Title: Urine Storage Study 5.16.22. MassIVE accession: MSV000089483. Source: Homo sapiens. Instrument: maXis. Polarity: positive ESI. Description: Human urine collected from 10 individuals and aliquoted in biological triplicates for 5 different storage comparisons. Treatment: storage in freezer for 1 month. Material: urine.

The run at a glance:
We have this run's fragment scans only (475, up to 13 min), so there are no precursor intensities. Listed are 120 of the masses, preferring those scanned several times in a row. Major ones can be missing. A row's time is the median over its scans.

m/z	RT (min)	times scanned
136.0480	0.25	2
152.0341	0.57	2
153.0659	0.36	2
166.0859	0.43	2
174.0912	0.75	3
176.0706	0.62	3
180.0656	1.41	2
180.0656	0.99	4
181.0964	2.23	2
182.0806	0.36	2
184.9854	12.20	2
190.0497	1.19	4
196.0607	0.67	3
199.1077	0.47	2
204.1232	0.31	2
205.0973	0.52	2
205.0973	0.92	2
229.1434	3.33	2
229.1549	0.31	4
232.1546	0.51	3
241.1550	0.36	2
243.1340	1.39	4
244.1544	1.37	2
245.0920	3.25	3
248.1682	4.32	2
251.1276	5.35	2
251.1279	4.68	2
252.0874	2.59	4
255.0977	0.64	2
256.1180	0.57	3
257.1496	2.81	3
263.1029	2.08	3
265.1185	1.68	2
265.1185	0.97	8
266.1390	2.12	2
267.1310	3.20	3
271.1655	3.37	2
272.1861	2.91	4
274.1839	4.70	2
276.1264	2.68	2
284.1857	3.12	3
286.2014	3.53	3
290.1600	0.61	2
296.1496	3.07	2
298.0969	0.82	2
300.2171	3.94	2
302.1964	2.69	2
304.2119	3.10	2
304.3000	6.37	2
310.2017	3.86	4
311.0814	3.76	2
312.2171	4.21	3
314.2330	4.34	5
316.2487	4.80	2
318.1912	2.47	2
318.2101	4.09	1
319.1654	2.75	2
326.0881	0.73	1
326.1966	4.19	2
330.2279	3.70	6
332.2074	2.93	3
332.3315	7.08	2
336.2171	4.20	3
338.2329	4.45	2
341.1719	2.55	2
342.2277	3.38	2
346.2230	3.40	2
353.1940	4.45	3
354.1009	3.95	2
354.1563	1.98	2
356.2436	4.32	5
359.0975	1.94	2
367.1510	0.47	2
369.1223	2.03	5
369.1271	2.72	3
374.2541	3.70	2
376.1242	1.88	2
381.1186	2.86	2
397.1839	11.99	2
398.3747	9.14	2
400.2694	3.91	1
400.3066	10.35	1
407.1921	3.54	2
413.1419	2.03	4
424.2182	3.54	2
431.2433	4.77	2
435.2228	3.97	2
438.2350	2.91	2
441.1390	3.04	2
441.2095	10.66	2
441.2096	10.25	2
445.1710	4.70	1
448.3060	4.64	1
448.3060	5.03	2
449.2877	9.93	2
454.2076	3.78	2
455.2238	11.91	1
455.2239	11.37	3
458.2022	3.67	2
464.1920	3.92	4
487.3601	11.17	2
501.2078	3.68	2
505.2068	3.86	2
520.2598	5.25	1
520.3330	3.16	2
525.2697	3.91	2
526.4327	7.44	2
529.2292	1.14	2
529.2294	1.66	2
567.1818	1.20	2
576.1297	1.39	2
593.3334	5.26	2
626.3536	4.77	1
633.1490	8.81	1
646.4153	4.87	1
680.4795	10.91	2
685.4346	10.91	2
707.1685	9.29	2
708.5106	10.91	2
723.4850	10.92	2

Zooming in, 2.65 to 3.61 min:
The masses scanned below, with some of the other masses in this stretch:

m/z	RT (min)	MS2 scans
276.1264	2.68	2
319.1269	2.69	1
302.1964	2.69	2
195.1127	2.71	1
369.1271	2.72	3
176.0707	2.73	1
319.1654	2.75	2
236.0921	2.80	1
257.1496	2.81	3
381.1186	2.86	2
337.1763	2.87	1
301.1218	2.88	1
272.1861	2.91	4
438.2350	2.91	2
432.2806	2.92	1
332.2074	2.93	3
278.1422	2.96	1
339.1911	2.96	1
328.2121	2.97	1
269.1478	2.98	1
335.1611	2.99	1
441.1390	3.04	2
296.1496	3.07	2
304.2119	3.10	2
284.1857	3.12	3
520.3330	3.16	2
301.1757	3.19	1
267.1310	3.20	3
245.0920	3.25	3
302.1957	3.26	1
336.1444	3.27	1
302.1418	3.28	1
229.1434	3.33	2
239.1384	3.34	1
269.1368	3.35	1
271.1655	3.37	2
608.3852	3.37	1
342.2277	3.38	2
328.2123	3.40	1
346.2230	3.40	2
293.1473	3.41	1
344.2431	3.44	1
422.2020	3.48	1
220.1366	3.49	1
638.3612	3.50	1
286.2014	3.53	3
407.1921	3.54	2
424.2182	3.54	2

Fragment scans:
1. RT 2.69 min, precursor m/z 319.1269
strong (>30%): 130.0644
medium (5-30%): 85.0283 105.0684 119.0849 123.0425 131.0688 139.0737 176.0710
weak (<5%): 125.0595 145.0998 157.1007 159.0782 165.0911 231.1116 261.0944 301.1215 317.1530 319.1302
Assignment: C14H20N2NaO5+; most likely C14H20N2O5 as [M+Na]+. No structure assigned. This ion alone may not settle the call. (p = 0.82)

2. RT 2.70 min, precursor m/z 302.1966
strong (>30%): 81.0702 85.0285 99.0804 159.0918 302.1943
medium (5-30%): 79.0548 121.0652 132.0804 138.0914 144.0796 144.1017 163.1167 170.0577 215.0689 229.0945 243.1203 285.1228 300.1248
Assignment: Tentative composition C15H28NO5+. (p = 0.87)

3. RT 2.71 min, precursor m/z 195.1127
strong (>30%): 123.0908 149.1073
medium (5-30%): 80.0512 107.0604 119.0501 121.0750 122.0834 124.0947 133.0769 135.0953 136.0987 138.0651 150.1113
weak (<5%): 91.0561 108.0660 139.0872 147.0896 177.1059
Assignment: Losses from the precursor: CH2O2 to 149.1073. C10H15N2O2+; most likely C10H14N2O2 as [M+H]+. No structure assigned. A better scan would help confirm this. (p = 0.84)

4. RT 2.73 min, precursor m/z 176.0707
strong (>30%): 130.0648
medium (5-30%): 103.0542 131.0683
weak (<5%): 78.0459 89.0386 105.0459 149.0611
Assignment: The ion is C10H10NO2+. (p = 1.00)

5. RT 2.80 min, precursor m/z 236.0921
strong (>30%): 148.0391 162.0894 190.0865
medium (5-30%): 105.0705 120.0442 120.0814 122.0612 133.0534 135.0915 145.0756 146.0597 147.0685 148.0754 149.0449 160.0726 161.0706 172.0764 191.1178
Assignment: C12H14NO4+; most likely C12H13NO4 as [M+H]+. No structure assigned. (p = 0.94)

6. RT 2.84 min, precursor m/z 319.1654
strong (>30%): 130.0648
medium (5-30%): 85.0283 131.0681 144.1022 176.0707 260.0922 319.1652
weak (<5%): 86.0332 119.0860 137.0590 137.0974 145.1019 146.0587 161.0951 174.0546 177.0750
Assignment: Tentatively C[N+](C)(C)CC(CC(=O)[O-])OC(=O)Cc1c[nH]c2ccccc12 (C17H22N2O4, [M+H]+). (p = 0.62).
Structure candidates for C17H22N2O4 [M+H]+, most likely first: C[N+](C)(C)CC(CC(=O)[O-])OC(=O)Cc1c[nH]c2ccccc12, p=0.62; other, p=0.38

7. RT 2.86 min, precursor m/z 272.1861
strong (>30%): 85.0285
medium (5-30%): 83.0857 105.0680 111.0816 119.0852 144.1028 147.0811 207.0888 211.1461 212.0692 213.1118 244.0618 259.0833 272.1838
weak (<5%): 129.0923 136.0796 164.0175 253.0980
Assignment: [M+H]+ of CAR 7:1, C14H25NO4 (rule-based lipid annotation).

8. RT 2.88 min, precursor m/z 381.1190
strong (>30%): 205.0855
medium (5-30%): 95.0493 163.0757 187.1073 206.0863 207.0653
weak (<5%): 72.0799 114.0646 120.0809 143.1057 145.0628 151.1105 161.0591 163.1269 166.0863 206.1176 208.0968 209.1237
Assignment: Losses from the precursor: C6H8O6 to 205.0855. Tentative composition C18H21O9+. A better scan would help confirm this. (p = 0.85)

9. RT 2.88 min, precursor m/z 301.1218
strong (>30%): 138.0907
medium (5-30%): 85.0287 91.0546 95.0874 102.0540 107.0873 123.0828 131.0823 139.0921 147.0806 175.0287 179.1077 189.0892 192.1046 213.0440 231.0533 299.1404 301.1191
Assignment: By mass alone: 91.0546 C7H7+, 85.0287 C4H5O2+.

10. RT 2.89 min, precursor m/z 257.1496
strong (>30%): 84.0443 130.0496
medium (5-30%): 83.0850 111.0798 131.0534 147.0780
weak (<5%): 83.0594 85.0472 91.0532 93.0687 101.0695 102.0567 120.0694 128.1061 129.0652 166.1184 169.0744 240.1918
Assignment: C12H21N2O4+; most likely C12H20N2O4 as [M+H]+. No structure assigned. (p = 0.70).
Structure candidates for C12H20N2O4 [M+H]+, most likely first: N(2)-[(2E)-3-methylhex-2-enoyl]-glutamine, CCCC(C)=CC(=O)NC(CCC(N)=O)C(=O)O, p=0.17; 5-amino-2-(hept-2-enoylamino)-5-oxopentanoic acid, CCCCC=CC(=O)NC(CCC(N)=O)C(=O)O (in silico), p=0.06; other, p=0.77

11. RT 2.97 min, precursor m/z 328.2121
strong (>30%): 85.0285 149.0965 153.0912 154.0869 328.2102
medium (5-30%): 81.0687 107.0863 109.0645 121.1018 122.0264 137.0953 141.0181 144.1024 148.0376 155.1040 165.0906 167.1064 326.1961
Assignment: Lipid: CAR 10:2;O (C17H29NO5, [M+H]+).

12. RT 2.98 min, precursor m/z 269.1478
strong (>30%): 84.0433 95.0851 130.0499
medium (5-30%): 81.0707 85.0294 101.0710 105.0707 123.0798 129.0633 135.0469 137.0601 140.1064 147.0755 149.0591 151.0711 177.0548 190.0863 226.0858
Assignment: C13H21N2O4+; most likely C13H20N2O4 as [M+H]+. No structure assigned. (p = 0.71)

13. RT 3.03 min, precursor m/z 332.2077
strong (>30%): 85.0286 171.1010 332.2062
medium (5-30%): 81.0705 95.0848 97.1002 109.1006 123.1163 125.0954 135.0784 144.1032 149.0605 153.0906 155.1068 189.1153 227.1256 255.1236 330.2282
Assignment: Level 3: CAR 9:1;O2 | C16H29NO6 | [M+H]+.

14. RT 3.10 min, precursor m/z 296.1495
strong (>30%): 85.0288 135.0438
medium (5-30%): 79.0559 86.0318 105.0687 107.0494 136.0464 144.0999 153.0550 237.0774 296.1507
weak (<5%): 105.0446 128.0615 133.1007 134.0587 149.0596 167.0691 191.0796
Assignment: The ion is C15H22NO5+. (p = 0.99)

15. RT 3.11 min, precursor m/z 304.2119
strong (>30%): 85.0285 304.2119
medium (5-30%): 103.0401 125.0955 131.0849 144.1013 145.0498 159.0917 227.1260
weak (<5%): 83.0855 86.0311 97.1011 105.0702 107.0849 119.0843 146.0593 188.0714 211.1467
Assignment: [M+H]+ of CAR 8:0;O, C15H29NO5 (rule-based lipid annotation). Only the carbons, unsaturation and extra oxygens of the chain are known.

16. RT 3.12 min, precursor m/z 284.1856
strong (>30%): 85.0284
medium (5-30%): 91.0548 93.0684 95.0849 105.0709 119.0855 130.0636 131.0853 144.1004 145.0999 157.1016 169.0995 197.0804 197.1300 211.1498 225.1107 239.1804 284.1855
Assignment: acylcarnitine; CAR 8:2; C15H25NO4; [M+H]+.

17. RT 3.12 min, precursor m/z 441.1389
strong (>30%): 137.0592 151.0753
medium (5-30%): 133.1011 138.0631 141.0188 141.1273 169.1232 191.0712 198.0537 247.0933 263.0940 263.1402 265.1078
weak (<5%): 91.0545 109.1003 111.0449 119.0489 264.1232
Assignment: Tentative composition C20H25O11+. A better scan would help confirm this. (p = 0.73)

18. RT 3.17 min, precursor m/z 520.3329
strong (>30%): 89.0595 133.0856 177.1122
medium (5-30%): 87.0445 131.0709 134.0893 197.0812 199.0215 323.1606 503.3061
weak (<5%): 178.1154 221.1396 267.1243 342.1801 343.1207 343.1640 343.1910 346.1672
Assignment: [M+NH4]+ of C22H46O12. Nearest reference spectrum undecaethylene glycol, OCCOCCOCCOCCOCCOCCOCCOCCOCCOCCOCCO; the fit is partial, so an isomer is as likely.

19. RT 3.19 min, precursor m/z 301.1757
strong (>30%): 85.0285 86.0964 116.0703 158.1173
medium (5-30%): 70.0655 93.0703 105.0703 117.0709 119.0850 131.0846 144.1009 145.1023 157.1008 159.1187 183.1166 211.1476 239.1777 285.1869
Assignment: Tentative composition C14H25N2O5+. (p = 0.57)

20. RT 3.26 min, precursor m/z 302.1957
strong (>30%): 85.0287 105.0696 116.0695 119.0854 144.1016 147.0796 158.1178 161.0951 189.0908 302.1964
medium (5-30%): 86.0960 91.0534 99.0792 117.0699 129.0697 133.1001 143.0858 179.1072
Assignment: Fragments are those of a acylcarnitine. Mass fits CAR 8:1;O, C15H27NO5, as [M+H]+. Only the carbons, unsaturation and extra oxygens of the chain are known.

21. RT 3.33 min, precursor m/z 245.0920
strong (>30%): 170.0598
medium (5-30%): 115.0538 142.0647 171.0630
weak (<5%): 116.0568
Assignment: C13H13N2O3+; most likely C13H12N2O3 as [M+H]+. No structure assigned. (p = 1.00) Class: Carboxylic acids and derivatives.

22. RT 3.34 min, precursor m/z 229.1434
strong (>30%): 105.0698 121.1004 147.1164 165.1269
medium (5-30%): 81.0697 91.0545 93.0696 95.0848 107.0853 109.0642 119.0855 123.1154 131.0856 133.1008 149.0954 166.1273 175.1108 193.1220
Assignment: Tentative: FA 12:2;O2 (C12H20O4, [M+H]+).

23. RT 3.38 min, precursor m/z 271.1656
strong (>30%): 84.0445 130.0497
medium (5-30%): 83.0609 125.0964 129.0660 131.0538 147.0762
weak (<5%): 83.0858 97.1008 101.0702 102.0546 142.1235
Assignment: C13H23N2O4+; most likely C13H22N2O4 as [M+H]+. No structure assigned. (p = 0.94)

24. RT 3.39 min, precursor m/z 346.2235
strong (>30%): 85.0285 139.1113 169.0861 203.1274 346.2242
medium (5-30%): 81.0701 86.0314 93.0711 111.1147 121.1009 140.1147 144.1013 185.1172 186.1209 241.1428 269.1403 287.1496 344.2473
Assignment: CAR 10:1;O2, C17H31NO6, [M+H]+; acylcarnitine by its class-specific fragments.

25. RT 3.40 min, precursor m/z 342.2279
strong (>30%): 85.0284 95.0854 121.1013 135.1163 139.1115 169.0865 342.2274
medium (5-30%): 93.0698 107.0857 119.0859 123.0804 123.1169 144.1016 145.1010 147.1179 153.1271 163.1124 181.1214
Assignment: Lipid: CAR 11:2;O (C18H31NO5, [M+H]+). The places of the oxygens and of any double bond are not determined.

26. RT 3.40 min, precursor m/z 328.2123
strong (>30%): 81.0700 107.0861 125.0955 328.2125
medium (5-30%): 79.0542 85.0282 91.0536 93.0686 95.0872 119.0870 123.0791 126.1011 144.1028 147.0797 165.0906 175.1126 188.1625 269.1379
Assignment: The ion is C17H30NO5+. (p = 0.99)

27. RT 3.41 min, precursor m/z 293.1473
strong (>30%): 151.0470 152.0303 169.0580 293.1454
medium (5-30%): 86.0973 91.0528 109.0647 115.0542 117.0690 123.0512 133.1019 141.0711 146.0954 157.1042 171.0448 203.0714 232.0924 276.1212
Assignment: Comes out with scan 23, and together they fit one molecule, C13H22N2O4, as [M+H]+ there and [M+Na]+ here. So this ion is probably C13H22N2NaO4+.

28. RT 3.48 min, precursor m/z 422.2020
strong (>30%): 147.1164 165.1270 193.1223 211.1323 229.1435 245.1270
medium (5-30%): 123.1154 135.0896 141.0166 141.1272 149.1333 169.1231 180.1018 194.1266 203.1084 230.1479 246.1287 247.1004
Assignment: C18H32NO10+; most likely C18H28O10 as [M+NH4]+. No structure assigned. (p = 0.92)

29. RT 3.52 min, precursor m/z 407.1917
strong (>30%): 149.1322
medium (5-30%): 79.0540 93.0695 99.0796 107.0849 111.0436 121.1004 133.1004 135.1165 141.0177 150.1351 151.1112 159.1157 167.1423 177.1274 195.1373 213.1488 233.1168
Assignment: C18H31O10+; most likely C18H30O10 as [M+H]+. No structure assigned. (p = 0.95)

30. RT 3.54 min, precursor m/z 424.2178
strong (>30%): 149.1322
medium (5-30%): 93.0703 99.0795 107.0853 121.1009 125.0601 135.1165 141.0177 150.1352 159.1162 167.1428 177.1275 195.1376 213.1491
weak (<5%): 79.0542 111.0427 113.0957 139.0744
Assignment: Appears at about the same time as scan 29, and together they fit one molecule, C18H30O10, as [M+H]+ there and [M+NH4]+ here. The ion is then C18H34NO10+.

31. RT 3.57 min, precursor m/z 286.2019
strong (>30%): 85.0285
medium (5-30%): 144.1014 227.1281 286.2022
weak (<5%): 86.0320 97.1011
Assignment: The ion is C15H28NO4+. (p = 1.00)

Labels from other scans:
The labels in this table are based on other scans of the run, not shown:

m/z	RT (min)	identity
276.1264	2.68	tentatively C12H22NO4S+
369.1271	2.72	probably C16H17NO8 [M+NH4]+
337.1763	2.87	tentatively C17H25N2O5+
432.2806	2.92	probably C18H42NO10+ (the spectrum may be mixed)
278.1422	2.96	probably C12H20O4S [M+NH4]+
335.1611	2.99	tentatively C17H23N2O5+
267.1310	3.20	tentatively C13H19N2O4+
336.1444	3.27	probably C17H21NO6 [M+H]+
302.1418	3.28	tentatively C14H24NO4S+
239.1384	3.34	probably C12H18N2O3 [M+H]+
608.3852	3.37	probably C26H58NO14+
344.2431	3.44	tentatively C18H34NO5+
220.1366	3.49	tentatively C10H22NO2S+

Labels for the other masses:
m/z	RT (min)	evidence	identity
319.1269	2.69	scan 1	probably C14H20N2O5 [M+Na]+
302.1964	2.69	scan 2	tentatively C15H28NO5+
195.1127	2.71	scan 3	probably C10H14N2O2 [M+H]+
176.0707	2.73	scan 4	C10H10NO2+
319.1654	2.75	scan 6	tentatively C[N+](C)(C)CC(CC(=O)[O-])OC(=O)Cc1c[nH]c2ccccc12, C17H22N2O4 [M+H]+
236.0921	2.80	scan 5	probably C12H13NO4 [M+H]+
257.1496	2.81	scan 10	probably C12H20N2O4 [M+H]+
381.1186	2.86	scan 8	tentatively C18H21O9+
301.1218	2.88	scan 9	unknown
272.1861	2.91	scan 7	CAR 7:1, C14H25NO4 [M+H]+
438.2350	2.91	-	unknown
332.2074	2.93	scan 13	CAR 9:1;O2, C16H29NO6 [M+H]+
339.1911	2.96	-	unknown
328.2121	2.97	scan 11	CAR 10:2;O, C17H29NO5 [M+H]+
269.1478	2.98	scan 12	probably C13H20N2O4 [M+H]+
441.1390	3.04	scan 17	tentatively C20H25O11+
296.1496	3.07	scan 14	C15H22NO5+
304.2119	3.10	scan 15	CAR 8:0;O, C15H29NO5 [M+H]+
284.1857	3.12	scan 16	CAR 8:2, C15H25NO4 [M+H]+
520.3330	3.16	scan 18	tentatively undecaethylene glycol or an isomer, C22H46O12 [M+NH4]+, usually a lab contaminant
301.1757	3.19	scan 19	tentatively C14H25N2O5+
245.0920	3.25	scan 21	probably C13H12N2O3 [M+H]+
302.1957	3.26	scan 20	CAR 8:1;O, C15H27NO5 [M+H]+
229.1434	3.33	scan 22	tentatively FA 12:2;O2 or an isomer, C12H20O4 [M+H]+
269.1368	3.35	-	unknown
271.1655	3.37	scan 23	probably C13H22N2O4 [M+H]+
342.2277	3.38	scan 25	CAR 11:2;O, C18H31NO5 [M+H]+
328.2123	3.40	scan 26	C17H30NO5+
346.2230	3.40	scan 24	CAR 10:1;O2, C17H31NO6 [M+H]+
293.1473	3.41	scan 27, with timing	probably [M+Na]+ of the molecule that gives 271.1655 (C13H22N2O4)
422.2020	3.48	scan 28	probably C18H28O10 [M+NH4]+
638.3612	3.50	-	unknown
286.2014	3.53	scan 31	C15H28NO4+
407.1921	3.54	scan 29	probably C18H30O10 [M+H]+
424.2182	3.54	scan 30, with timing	probably [M+NH4]+ of the molecule that gives 407.1921 (C18H30O10)

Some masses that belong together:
- At 3.37 min, 2 masses probably come from one molecule, C13H22N2O4: 271.1655 [M+H]+ and 293.1473 [M+Na]+.
- At 3.54 min, 2 masses probably come from one molecule, C18H30O10: 407.1921 [M+H]+ and 424.2182 [M+NH4]+.